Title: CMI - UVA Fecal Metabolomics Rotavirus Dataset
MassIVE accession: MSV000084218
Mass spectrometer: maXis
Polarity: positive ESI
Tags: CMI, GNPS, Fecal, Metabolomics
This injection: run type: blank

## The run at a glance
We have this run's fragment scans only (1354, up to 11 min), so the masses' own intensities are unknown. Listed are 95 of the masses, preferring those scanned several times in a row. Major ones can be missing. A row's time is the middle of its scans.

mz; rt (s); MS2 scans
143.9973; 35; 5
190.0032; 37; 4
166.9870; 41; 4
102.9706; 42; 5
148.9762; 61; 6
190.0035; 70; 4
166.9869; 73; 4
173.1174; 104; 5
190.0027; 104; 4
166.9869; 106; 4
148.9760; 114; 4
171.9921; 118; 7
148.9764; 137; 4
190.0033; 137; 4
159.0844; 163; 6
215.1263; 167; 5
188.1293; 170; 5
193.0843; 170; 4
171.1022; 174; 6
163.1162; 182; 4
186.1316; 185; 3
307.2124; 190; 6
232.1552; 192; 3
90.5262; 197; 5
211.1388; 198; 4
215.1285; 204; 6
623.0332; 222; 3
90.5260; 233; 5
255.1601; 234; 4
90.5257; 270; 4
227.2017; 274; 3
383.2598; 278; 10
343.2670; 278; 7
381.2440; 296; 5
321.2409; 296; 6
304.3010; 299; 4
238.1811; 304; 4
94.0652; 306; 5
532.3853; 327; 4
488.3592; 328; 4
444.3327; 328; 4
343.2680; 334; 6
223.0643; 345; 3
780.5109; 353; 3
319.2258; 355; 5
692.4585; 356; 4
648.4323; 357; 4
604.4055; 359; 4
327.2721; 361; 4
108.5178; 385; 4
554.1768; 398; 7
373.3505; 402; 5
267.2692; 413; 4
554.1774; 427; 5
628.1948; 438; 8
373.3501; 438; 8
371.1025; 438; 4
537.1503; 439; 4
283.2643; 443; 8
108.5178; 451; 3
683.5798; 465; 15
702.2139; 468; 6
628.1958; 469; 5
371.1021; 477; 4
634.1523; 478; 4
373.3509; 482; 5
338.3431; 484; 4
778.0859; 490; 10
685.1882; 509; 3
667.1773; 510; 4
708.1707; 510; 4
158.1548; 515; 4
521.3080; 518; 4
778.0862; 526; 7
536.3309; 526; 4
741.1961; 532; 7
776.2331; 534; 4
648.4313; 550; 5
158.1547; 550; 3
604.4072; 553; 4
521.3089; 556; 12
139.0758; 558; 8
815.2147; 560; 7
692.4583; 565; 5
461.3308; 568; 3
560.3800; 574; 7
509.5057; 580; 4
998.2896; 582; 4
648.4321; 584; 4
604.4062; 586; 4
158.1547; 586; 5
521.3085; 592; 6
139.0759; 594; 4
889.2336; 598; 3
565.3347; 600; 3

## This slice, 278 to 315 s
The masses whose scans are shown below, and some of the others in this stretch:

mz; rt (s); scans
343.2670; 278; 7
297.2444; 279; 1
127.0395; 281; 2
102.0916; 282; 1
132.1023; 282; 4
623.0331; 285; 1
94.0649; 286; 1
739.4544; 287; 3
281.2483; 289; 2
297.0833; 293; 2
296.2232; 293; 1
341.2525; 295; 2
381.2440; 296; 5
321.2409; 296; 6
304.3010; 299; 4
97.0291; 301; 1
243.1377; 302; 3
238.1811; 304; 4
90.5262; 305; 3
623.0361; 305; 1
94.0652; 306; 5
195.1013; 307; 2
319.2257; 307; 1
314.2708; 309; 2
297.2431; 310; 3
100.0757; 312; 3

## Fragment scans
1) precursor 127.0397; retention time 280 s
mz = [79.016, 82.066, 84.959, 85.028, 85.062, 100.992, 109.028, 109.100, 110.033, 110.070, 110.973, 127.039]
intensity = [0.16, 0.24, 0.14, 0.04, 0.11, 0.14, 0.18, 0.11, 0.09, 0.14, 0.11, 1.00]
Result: Ion formula probably C6H7O3+. This spectrum alone may not be enough to confirm it.

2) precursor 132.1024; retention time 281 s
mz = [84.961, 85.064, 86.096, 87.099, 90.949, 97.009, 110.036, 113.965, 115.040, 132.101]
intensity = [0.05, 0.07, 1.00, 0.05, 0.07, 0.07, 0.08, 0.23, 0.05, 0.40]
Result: The ion is C6H14NO2+. This scan alone may not settle the call.

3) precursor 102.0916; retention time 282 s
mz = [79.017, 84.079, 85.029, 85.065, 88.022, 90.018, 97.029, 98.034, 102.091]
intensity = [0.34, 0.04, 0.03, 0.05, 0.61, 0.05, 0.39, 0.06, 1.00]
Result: Ion formula probably C5H12NO+. This spectrum alone may not be enough to confirm it. Much of the strong signal is not assigned to this ion.

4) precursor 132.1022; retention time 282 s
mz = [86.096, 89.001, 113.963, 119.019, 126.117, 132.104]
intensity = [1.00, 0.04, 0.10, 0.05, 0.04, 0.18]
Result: [M+H]+ of C6H13NO2; a weak lead is Leucine, CC(C)CC(N)C(=O)O or something close to it. This scan alone may not settle the call.
Assigned peaks: m/z 86.096 C5H12N+

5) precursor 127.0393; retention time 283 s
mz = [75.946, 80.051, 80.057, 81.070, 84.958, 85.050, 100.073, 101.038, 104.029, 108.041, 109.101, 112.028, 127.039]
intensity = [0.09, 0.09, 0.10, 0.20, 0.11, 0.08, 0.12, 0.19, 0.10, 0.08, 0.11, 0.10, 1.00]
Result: Ion formula probably C6H7O3+. This spectrum alone may not be enough to confirm it.

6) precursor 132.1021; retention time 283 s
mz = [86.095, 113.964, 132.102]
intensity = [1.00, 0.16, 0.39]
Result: The ion is C6H14NO2+. This scan alone may not settle the call.

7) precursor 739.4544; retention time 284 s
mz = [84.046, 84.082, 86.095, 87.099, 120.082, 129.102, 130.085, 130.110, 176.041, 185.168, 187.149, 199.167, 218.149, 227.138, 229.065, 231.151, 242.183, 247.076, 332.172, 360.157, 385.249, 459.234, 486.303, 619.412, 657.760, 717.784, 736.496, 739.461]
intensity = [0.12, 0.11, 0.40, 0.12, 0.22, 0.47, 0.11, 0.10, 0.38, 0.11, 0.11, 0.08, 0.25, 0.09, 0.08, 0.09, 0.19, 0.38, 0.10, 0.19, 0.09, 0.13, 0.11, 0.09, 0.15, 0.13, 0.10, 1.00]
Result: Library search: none. No formula scored well. Fragments with one fitting formula: 84.082 C5H10N+.

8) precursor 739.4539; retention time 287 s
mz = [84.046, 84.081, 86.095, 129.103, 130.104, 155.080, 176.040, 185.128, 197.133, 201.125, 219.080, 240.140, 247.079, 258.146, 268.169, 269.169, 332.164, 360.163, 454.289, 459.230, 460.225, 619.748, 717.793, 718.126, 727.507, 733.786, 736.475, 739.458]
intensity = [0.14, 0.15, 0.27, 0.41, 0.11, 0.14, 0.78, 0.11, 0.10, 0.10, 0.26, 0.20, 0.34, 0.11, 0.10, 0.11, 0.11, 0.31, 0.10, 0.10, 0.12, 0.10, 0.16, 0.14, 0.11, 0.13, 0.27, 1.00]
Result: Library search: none. No formula scored well. Fragments with one fitting formula: 129.103 C6H13N2O+, 84.081 C5H10N+.

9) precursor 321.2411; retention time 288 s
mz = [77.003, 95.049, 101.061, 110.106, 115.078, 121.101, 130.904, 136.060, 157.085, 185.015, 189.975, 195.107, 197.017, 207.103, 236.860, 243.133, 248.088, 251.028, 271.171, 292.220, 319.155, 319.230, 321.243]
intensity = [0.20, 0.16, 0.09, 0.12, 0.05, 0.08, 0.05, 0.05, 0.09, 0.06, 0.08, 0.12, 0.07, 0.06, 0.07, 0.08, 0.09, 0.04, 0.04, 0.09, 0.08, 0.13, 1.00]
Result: The ion is C18H34NaO3+. This ion alone may not settle the call.

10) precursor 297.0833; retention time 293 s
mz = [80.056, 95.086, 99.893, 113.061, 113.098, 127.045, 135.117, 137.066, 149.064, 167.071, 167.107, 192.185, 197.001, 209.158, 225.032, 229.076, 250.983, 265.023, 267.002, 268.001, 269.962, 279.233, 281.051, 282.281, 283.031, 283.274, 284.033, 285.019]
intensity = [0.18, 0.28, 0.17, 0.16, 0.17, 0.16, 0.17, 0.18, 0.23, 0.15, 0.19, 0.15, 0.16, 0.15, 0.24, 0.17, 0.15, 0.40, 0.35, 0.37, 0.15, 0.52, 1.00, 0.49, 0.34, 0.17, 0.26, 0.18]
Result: [M+Na]+ of C12H13F3N2O2; best candidate, uncertain: Fluzinamide, CNC(=O)N1CC(Oc2cccc(C(F)(F)F)c2)C1. Much of the strong signal is not assigned to this ion.

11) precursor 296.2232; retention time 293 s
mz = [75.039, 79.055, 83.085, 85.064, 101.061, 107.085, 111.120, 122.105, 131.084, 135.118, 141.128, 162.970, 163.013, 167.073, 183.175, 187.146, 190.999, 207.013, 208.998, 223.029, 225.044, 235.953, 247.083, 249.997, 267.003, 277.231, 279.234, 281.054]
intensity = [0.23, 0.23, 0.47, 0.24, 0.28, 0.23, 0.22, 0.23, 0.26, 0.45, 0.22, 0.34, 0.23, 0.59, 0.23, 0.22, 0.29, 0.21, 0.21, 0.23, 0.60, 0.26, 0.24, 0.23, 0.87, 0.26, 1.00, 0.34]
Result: Ion formula probably C17H30NO3+. Much of the strong signal is not assigned to this ion.

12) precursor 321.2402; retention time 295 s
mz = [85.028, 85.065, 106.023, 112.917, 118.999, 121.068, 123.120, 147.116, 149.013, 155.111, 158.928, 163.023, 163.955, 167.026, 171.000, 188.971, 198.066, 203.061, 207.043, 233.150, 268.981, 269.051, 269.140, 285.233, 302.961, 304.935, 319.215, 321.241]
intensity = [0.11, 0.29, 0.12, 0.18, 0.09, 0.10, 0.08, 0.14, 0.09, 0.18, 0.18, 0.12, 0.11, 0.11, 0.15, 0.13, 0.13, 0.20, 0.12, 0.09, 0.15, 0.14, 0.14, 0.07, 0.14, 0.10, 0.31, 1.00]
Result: Ion formula probably C18H34NaO3+. This ion alone may not settle the call. Much of the strong signal is not assigned to this ion.

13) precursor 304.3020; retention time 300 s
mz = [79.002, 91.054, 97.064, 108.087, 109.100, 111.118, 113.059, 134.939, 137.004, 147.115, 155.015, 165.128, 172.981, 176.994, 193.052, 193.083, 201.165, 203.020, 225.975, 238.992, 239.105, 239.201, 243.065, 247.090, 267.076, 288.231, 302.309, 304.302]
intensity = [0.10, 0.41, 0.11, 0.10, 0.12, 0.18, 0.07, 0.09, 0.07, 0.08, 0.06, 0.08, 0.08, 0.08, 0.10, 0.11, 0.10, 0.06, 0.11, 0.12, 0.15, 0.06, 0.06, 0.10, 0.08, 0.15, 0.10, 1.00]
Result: Ion formula probably C21H38N+. This scan alone may not settle the call.

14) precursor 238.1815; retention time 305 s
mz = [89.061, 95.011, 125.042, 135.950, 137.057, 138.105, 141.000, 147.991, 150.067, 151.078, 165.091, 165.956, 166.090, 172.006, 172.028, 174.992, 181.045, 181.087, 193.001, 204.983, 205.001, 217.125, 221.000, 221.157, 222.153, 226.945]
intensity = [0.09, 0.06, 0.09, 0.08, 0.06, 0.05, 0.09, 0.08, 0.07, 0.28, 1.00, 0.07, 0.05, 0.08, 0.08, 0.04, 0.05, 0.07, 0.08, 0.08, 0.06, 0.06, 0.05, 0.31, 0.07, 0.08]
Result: The ion is C14H24NO2+.
Assigned peaks: m/z 165.091 C10H13O2+

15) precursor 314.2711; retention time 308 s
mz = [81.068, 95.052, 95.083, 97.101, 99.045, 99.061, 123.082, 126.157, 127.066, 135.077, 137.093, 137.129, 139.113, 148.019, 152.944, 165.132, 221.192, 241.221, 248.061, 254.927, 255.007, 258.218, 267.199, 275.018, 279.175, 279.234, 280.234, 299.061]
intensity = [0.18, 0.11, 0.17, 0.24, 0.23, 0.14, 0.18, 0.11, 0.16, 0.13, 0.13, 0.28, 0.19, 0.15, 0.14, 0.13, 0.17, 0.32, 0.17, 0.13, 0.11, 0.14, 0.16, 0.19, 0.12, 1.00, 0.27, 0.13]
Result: The ion is C18H36NO3+. This scan alone may not settle the call. Much of the strong signal is not assigned to this ion.

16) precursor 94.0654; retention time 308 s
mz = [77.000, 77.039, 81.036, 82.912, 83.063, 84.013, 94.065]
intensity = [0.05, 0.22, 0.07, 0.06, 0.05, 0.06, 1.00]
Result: The ion is C6H8N+.

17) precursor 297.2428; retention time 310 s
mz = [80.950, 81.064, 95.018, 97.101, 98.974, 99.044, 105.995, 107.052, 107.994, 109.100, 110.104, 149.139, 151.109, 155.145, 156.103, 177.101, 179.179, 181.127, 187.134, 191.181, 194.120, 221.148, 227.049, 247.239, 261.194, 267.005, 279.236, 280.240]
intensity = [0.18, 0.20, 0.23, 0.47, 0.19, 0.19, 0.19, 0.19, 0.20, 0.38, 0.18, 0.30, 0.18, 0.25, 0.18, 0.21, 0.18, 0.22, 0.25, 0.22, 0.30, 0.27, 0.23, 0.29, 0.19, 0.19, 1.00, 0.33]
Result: The ion is C18H33O3+. Much of the strong signal is not assigned to this ion.

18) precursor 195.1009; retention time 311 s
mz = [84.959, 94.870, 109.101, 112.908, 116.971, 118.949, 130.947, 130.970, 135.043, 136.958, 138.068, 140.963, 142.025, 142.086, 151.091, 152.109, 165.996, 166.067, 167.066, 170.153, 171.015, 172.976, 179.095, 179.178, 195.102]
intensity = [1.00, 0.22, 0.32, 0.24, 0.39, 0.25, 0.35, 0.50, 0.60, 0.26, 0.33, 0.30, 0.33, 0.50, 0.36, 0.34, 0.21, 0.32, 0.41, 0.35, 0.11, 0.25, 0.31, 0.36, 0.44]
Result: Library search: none. No formula scored well. Precursor loses C3H2O3 to 109.101. Fragments with one fitting formula: 109.101 C8H13+.

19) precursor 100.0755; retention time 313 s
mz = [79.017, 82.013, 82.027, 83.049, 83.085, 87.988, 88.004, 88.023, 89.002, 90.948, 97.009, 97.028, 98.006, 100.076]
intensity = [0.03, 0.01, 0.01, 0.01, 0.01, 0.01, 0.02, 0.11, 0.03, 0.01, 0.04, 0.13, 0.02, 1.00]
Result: Ion formula probably C5H10NO+. This ion alone may not settle the call.

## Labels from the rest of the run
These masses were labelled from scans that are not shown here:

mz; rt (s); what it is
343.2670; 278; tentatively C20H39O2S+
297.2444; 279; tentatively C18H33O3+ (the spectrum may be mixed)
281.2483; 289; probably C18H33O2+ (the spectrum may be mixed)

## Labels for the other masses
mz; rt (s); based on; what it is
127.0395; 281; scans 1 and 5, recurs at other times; tentatively C6H7O3+ (perhaps background, or a peak's tail)
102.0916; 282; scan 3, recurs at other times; tentatively C5H12NO+ (the spectrum may be mixed) (perhaps background, or a peak's tail)
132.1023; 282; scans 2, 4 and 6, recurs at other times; tentatively Leucine or an isomer, C6H13NO2 [M+H]+ (perhaps background, or a peak's tail)
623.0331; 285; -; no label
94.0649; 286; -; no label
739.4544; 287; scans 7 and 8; no label
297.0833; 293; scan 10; tentatively Fluzinamide, C12H13F3N2O2 [M+Na]+ (the spectrum may be mixed)
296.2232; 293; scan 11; tentatively C17H30NO3+ (the spectrum may be mixed)
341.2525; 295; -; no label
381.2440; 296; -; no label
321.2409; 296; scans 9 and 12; probably C18H34NaO3+
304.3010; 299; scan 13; tentatively C21H38N+
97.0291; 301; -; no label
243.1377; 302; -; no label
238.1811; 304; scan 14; C14H24NO2+
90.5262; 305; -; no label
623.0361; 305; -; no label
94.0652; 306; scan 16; probably C6H8N+
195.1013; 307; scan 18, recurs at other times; no label (perhaps background, or a peak's tail)
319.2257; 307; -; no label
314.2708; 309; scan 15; probably C18H36NO3+ (the spectrum may be mixed)
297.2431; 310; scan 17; probably C18H33O3+ (the spectrum may be mixed)
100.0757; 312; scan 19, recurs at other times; tentatively C5H10NO+ (perhaps background, or a peak's tail)